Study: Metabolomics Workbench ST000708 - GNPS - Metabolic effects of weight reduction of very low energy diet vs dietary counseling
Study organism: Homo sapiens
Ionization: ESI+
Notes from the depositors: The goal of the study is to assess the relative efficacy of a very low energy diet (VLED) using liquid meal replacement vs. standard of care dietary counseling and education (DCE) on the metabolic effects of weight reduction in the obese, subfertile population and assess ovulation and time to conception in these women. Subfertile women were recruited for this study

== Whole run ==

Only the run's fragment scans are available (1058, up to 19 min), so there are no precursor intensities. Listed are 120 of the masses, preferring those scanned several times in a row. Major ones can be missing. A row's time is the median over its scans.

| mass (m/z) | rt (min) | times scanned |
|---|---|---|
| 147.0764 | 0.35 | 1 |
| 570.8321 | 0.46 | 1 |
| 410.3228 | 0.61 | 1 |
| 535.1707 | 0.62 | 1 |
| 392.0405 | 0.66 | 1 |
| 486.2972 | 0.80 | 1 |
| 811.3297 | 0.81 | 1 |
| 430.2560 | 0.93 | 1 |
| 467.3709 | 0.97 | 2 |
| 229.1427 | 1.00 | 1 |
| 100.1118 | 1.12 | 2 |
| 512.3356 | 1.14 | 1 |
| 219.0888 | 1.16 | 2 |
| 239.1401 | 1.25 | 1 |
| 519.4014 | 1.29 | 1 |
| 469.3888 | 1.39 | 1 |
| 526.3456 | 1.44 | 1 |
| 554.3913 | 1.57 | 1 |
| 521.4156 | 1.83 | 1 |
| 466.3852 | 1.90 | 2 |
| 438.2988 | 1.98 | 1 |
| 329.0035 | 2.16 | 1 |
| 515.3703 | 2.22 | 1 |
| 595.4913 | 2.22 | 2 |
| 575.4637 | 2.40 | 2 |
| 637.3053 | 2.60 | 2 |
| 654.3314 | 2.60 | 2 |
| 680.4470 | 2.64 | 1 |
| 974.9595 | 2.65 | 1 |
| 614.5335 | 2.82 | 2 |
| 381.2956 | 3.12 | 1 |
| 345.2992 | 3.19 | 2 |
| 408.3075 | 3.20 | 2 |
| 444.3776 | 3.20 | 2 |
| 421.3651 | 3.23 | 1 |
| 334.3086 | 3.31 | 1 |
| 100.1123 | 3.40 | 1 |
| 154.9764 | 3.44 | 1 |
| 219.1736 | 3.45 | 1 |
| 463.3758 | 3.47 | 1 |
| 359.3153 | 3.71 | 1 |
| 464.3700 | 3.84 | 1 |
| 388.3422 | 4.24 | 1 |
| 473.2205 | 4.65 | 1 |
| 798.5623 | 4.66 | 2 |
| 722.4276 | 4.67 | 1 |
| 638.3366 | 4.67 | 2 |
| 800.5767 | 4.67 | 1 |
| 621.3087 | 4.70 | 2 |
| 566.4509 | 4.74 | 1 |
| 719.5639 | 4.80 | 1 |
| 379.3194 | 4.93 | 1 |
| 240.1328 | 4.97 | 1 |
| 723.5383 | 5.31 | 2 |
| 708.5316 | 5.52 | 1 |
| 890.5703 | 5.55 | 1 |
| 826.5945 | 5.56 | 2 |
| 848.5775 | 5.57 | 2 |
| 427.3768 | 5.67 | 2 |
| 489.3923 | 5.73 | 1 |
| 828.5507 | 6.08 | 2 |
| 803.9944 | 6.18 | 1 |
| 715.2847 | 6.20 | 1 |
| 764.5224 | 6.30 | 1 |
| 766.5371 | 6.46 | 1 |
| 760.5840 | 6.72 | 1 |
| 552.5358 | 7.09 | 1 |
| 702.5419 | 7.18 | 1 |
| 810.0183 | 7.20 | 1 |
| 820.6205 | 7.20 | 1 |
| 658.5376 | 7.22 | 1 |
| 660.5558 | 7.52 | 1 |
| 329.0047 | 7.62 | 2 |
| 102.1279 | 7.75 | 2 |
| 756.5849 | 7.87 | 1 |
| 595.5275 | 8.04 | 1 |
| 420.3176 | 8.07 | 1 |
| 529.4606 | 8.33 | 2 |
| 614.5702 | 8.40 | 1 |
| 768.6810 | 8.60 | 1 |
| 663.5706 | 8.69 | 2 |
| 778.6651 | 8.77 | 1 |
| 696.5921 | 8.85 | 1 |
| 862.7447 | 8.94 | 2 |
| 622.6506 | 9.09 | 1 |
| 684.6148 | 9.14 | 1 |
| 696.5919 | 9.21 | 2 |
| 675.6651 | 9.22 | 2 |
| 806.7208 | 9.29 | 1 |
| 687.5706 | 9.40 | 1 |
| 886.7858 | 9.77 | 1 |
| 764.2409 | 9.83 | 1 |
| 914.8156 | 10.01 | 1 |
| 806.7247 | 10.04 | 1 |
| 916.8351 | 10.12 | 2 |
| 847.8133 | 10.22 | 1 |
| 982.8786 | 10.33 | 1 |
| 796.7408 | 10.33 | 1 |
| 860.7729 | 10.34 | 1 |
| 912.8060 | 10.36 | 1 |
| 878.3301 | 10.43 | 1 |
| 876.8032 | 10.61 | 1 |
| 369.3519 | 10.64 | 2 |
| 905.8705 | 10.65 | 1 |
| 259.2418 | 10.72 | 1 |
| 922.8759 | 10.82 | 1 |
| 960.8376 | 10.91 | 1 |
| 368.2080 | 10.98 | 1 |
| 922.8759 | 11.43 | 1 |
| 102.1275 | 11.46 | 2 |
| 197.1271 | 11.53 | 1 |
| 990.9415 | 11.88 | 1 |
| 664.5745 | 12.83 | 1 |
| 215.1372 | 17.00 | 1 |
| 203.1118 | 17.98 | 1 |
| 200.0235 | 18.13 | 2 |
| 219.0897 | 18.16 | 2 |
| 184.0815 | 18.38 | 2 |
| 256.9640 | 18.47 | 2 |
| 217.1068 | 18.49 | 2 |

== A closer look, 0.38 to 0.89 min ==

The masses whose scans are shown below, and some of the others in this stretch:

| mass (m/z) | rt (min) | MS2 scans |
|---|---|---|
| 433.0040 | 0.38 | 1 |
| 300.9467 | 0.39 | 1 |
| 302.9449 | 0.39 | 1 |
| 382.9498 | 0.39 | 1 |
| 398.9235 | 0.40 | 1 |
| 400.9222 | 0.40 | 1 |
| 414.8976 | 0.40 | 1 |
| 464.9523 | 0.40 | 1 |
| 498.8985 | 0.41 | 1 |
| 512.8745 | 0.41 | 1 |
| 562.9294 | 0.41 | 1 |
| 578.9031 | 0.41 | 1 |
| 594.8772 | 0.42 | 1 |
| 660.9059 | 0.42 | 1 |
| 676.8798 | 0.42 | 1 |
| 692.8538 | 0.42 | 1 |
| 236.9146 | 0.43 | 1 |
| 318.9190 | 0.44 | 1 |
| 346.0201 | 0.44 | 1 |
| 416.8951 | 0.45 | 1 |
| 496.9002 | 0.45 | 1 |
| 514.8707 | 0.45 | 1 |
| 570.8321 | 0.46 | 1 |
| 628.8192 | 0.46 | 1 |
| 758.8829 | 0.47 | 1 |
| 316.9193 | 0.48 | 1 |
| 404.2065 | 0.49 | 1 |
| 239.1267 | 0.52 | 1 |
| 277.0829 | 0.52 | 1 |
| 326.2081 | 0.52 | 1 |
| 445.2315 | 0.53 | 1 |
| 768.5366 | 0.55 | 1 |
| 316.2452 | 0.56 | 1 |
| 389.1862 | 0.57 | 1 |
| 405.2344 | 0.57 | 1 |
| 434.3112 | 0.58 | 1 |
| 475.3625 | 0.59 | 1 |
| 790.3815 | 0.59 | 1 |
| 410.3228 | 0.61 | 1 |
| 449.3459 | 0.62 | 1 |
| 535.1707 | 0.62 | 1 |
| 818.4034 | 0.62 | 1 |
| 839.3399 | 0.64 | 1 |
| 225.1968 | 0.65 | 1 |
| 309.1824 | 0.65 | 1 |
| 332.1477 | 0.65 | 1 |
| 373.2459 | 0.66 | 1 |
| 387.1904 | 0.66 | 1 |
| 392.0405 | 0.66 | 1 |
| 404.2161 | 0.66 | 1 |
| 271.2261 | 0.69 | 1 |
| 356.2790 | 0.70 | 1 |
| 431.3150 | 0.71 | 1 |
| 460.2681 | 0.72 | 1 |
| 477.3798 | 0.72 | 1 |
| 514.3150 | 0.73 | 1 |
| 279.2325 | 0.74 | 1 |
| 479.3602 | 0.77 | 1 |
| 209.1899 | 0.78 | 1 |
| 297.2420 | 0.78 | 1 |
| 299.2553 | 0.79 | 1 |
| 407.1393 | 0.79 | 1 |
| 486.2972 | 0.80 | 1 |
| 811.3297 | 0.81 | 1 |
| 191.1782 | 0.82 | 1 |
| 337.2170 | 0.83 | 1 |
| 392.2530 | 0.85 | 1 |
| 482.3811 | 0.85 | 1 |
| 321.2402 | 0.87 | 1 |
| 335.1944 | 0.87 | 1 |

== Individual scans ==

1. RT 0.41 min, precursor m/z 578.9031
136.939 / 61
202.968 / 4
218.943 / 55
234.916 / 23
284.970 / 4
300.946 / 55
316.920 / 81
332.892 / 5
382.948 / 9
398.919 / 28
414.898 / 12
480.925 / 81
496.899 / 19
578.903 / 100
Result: Likely inorganic or metal-containing ion.

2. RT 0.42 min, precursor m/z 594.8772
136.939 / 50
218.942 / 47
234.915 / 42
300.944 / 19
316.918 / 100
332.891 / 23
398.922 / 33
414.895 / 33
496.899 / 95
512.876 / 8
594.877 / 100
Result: Likely inorganic or metal-containing ion.

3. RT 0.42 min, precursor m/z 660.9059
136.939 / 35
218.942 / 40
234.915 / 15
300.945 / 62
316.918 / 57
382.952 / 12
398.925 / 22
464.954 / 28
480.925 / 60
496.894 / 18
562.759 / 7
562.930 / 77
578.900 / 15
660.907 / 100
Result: Likely inorganic or metal-containing ion.

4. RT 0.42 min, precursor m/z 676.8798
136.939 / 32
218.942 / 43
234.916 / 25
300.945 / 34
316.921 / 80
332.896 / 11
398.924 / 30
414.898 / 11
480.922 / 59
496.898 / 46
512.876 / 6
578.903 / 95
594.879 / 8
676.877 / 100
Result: Likely inorganic or metal-containing ion.

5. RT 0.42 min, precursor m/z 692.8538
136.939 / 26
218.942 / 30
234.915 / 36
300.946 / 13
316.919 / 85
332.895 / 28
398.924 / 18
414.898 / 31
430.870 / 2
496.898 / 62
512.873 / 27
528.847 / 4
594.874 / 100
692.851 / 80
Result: Likely inorganic or metal-containing ion.

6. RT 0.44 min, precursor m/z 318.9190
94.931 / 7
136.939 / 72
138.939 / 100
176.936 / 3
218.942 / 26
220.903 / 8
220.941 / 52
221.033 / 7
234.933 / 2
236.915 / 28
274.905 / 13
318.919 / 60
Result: Likely inorganic or metal-containing ion.

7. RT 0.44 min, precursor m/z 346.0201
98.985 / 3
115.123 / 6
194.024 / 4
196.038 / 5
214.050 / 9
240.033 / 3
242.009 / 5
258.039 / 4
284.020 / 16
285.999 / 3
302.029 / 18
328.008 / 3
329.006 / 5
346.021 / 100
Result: Likely metal adduct ion.

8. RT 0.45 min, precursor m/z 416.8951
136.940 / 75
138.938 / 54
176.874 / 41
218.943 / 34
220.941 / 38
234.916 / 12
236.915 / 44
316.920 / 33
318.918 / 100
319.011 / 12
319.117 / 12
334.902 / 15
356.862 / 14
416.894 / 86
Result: Likely inorganic or metal-containing ion.

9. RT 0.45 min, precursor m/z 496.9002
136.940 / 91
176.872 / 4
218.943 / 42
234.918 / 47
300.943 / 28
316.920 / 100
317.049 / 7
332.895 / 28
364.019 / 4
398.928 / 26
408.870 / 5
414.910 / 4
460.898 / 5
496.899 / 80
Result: Likely inorganic or metal-containing ion.

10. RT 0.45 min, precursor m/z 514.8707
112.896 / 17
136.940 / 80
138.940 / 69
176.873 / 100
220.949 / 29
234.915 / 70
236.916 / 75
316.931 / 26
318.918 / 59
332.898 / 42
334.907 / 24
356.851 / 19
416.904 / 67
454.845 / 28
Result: Likely inorganic or metal-containing ion.

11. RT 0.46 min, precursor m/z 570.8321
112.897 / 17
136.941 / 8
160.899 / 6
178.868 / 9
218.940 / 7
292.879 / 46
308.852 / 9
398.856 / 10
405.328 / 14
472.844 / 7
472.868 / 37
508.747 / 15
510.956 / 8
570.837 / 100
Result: Likely inorganic or metal-containing ion. A better scan would help confirm this.

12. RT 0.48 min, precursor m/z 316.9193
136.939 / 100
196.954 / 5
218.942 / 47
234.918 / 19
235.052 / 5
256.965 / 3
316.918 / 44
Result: Reads as salt cluster ion (C4H9O8PNaK2+).

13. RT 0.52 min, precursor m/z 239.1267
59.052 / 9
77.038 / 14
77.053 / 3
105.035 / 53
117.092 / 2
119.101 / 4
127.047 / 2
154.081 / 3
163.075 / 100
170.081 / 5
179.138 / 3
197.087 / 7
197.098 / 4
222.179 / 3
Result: C13H19O4+; most likely C13H18O4 as [M+H]+. No structure assigned. Class: Benzene and substituted derivatives. A better scan would help confirm this.
Annotated peaks:
  163.075: C10H11O2+ (C3H8O2 lost)
  77.038: C6H5+ (C7H14O4 lost)

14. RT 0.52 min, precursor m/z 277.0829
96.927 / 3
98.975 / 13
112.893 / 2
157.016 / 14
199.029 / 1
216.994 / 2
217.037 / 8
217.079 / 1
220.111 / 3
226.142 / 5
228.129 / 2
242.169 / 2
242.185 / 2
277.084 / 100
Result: Appears at about the same time as scan 13, and together they fit one molecule, C13H18O4, as [M+H]+ there and [M+K]+ here. The ion is then C13H18KO4+.

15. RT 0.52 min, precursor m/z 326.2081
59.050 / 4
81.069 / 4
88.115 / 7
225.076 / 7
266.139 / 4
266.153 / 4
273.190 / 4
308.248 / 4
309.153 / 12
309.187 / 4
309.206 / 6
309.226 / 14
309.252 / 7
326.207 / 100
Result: Fragments with one fitting formula: 81.069 C6H9+, 59.050 C3H7O+.

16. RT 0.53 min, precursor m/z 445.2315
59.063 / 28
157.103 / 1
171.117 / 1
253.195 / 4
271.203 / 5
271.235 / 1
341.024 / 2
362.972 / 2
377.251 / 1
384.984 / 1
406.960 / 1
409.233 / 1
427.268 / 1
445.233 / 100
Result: Best ion formula, uncertain: C24H33N2O6+. This ion alone may not settle the call.

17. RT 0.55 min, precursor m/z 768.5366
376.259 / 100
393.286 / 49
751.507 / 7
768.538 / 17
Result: Best ion formula, uncertain: C42H70N7O6+. This ion alone may not settle the call.
Annotated peaks:
  768.538: C42H70N7O6+ (precursor)
  751.507: C42H67N6O6+ (NH3 lost)
  376.259: C21H34N3O3+

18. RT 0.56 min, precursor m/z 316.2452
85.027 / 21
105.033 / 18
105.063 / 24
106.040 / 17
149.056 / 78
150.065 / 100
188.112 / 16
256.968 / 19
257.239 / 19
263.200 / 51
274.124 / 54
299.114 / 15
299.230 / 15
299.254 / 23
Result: Unknown.

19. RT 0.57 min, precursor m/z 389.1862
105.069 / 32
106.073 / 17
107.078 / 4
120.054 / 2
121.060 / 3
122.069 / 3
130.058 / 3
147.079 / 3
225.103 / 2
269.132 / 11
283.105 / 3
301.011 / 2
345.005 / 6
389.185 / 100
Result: Best ion formula, uncertain: C21H29N2O3S+. A better scan would help confirm this.
Annotated peaks:
  389.185: C21H29N2O3S+ (precursor)
  283.105: C16H15N2O3+
  269.132: C13H21N2O2S+ (C8H8O lost)
  225.103: C14H13N2O+ (C7H16O2S lost)
  147.079: C10H11O+
  121.060: C3H9N2O3+
  105.069: C8H9+

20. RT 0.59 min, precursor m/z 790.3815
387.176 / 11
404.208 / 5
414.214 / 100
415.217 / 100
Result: Best ion formula, uncertain: C44H56NO12+. This ion alone may not settle the call.
Annotated peaks:
  415.217: C17H35O11+
  414.214: C20H32NO8+
  404.208: C22H30NO6+

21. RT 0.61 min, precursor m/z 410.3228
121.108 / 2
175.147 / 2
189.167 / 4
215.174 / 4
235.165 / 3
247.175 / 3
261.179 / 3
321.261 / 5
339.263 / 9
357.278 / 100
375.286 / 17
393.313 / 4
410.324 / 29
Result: C24H44NO4+; most likely C24H40O4 as [M+NH4]+. No structure assigned. A better scan would help confirm this.
Annotated peaks:
  410.324: C24H44NO4+ (precursor)
  375.286: C24H39O3+ (H2O + NH3 lost)
  357.278: C24H37O2+ (2 H2O + NH3 lost)
Candidates for C24H40O4 [M+NH4]+, with the chance of each:
  Deoxycholic acid, CC(CCC(=O)O)C1CCC2C3CCC4CC(O)CCC4(C)C3CC(O)C12C (24%)
  ChenoDeoxyCholic acid, CC(CCC(=O)O)C1CCC2C3C(O)CC4CC(O)CCC4(C)C3CCC12C (8%)
  Hyodeoxycholic acid, CC(CCC(=O)O)C1CCC2C3CC(O)C4CC(O)CCC4(C)C3CCC12C (7%)
  11beta,12beta-Dihydroxy-5beta-cholan-24-oic Acid, CC(CCC(=O)O)C1CCC2C3CCC4CCCCC4(C)C3C(O)C(O)C12C (4%)
  CC(CCC(=O)O)C1CCC2C3CCC4CC(O)CCC4(C)C3C(O)CC12C (4%)
  none of these (53%)

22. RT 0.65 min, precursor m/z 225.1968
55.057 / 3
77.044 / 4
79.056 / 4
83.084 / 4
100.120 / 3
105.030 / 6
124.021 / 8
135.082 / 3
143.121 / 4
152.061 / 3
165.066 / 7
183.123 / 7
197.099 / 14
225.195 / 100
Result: Best ion formula, uncertain: C13H25N2O+.

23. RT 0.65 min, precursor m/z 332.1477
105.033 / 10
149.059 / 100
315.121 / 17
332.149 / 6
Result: Likely Diethylene glycol dibenzoate, O=C(OCCOCCOC(=O)c1ccccc1)c1ccccc1 (C18H18O5, [M+NH4]+).
Annotated peaks:
  332.149: C18H22NO5+ (precursor)
  315.121: C18H19O5+ (NH3 lost)
  149.059: C9H9O2+ (piece *CCOC(=O)c1ccccc1)
  105.033: C7H5O+ benzoyl
Candidates for C18H18O5 [M+NH4]+, with the chance of each:
  Diethylene glycol dibenzoate, O=C(OCCOCCOC(=O)c1ccccc1)c1ccccc1 (87%)
  none of these (13%)

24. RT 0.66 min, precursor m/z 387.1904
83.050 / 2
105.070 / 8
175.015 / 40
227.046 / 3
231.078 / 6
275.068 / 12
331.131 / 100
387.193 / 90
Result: Best ion formula, uncertain: C21H27N2O5+. A better scan would help confirm this.
Annotated peaks:
  387.193: C21H27N2O5+ (precursor)
  331.131: C17H19N2O5+ (C4H8 lost)
  231.078: C12H11N2O3+ (C9H16O2 lost)
  105.070: C8H9+

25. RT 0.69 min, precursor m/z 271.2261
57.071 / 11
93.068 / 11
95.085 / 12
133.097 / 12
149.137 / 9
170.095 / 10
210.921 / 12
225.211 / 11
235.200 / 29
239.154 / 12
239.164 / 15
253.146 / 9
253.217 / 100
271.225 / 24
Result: C16H31O3+; most likely C16H30O3 as [M+H]+. No structure assigned.

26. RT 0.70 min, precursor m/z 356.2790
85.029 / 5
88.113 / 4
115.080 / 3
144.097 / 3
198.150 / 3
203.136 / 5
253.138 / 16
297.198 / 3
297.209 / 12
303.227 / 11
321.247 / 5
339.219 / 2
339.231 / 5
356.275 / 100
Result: Fragments with one fitting formula: 88.113 C5H14N+, 85.029 C4H5O2+.

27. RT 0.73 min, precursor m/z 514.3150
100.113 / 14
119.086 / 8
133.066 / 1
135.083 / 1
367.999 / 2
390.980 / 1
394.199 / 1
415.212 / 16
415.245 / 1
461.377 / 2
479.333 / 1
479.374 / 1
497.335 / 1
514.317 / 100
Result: Fragments with one fitting formula: 119.086 C9H11+, 100.113 C6H14N+.

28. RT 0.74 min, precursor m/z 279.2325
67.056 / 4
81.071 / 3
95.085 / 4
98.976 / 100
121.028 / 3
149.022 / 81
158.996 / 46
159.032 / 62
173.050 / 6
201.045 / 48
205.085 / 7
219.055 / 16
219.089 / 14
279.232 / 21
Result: Best ion formula, uncertain: C18H31O2+. This ion alone may not settle the call. Some main peaks are unassigned, so the spectrum may be mixed.

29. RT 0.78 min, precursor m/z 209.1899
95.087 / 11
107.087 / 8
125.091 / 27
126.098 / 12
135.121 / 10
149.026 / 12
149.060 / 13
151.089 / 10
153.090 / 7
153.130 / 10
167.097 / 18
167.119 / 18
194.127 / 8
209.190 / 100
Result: Composition C14H25O+; not identified further. A better scan would help confirm this.

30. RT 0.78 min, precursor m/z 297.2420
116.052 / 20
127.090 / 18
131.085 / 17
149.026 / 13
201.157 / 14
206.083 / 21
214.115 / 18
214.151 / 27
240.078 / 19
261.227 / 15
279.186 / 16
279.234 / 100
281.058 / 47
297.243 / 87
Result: Composition C18H33O3+; not identified further.

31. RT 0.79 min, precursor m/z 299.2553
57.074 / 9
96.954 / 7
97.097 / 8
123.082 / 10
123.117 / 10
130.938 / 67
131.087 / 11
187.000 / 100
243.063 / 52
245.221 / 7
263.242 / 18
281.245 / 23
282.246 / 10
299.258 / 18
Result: Best ion formula, uncertain: C18H35O3+. A better scan would help confirm this. Some main peaks are unassigned, so the spectrum may be mixed.

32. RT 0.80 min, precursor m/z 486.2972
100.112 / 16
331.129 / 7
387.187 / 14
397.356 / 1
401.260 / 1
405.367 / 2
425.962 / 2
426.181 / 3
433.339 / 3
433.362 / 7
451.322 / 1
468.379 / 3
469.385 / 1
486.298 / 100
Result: Fragments with one fitting formula: 100.112 C6H14N+.

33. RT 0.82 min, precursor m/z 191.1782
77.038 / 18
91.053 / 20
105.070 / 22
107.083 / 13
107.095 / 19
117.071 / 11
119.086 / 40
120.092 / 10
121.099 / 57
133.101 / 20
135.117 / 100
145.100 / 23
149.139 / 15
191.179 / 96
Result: Composition C14H23+; not identified further. A better scan would help confirm this.
Annotated peaks:
  191.179: C14H23+ (precursor)
  135.117: C10H15+ (C4H8 lost)
  133.101: C10H13+ (C4H10 lost)
  119.086: C9H11+ (C5H12 lost)
  105.070: C8H9+ (C6H14 lost)
  91.053: C7H7+ (C7H16 lost)
  77.038: C6H5+ (C8H18 lost)

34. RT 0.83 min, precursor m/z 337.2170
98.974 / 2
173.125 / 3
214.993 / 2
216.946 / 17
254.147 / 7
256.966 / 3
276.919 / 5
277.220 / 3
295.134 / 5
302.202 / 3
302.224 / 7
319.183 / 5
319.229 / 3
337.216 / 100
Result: Unknown.

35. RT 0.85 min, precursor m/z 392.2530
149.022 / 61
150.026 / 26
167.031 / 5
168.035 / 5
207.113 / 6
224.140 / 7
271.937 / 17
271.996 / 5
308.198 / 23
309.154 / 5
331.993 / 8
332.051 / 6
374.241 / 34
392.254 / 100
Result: C21H34N3O4+; most likely C21H33N3O4 as [M+H]+. No structure assigned. A better scan would help confirm this.
Annotated peaks:
  392.254: C21H34N3O4+ (precursor)
  374.241: C21H32N3O3+ (H2O lost)
  207.113: C11H15N2O2+ (C10H19NO2 lost)

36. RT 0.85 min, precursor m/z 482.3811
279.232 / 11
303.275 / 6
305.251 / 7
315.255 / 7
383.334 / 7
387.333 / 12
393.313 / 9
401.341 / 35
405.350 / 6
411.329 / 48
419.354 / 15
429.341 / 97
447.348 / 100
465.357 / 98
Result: Level 4: C28H52NO5+.
Annotated peaks:
  465.357: C28H49O5+ (NH3 lost)
  447.348: C28H47O4+ (H2O + NH3 lost)
  419.354: C27H47O3+ (CH5NO2 lost)
  401.341: C27H45O2+
  393.313: C28H41O+
  279.232: C18H31O2+

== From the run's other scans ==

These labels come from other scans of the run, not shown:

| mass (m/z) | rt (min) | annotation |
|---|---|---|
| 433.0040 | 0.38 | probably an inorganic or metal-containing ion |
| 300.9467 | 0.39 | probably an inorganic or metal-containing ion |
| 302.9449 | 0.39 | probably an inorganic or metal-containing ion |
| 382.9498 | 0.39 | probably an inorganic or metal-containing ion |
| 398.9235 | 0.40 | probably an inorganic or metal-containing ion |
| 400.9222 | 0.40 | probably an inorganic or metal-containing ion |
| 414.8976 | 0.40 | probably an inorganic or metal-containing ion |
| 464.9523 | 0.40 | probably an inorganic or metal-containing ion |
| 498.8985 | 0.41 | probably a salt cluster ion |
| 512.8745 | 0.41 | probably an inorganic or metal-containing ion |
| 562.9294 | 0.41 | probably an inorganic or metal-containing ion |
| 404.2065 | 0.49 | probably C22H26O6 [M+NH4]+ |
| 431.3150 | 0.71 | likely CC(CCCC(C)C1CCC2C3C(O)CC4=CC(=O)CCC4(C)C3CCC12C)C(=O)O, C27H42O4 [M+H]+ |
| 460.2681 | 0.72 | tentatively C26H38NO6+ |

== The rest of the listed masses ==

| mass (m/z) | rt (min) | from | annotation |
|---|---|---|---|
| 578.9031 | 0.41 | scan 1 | probably an inorganic or metal-containing ion |
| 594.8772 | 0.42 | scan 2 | probably an inorganic or metal-containing ion |
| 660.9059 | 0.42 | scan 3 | probably an inorganic or metal-containing ion |
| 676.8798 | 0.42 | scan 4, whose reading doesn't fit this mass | not assigned |
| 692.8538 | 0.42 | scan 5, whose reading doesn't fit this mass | not assigned |
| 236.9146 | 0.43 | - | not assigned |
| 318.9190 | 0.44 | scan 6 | probably an inorganic or metal-containing ion |
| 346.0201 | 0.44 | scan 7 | probably a metal adduct ion |
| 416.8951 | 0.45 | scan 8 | probably an inorganic or metal-containing ion |
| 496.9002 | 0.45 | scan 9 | probably an inorganic or metal-containing ion |
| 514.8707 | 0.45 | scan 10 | probably an inorganic or metal-containing ion |
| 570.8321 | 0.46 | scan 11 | probably an inorganic or metal-containing ion |
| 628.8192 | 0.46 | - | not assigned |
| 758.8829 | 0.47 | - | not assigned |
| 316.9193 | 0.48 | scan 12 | probably a salt cluster ion |
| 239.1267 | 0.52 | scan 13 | probably C13H18O4 [M+H]+ |
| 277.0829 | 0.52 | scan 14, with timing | probably [M+K]+ of the molecule that gives 239.1267 (C13H18O4) |
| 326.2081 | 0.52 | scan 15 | not assigned |
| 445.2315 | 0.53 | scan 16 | tentatively C24H33N2O6+ |
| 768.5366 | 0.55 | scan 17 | tentatively C42H70N7O6+ |
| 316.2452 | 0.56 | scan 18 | not assigned |
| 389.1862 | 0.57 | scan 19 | tentatively C21H29N2O3S+ |
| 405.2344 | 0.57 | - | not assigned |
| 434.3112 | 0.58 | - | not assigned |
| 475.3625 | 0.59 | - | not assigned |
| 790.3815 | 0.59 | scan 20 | tentatively C44H56NO12+ |
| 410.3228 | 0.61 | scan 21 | probably C24H40O4 [M+NH4]+ |
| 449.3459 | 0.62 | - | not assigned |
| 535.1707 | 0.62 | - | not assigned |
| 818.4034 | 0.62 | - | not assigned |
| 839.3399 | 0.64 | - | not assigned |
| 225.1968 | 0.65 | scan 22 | tentatively C13H25N2O+ |
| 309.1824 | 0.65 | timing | probably [M+K]+ of the molecule that gives 271.2261 (C16H30O3) |
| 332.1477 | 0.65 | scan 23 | likely Diethylene glycol dibenzoate, C18H18O5 [M+NH4]+, usually a lab contaminant |
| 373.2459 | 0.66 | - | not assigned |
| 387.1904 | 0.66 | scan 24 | tentatively C21H27N2O5+ |
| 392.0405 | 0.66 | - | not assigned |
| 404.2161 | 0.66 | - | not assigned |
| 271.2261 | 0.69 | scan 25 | probably C16H30O3 [M+H]+ |
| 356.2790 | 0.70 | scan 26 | not assigned |
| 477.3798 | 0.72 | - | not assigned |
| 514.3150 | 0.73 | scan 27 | not assigned |
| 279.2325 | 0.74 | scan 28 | tentatively C18H31O2+ (the spectrum may be mixed) |
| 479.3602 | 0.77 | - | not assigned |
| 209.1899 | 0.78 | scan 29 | probably C14H25O+ |
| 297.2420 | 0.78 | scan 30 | probably C18H33O3+ |
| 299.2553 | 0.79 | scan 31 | tentatively C18H35O3+ (the spectrum may be mixed) |
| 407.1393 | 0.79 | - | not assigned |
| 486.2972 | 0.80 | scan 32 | not assigned |
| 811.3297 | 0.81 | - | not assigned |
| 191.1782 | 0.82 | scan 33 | probably C14H23+ |
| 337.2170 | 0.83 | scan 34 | not assigned |
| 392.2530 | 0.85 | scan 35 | probably C21H33N3O4 [M+H]+ |
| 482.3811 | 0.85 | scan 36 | C28H52NO5+ |
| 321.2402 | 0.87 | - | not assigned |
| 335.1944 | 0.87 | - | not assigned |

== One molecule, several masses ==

- At 0.52 min, 2 masses probably come from one molecule, C13H18O4: 239.1267 [M+H]+ and 277.0829 [M+K]+.
- At 0.69 min, 2 masses probably come from one molecule, C16H30O3: 271.2261 [M+H]+ and 309.1824 [M+K]+.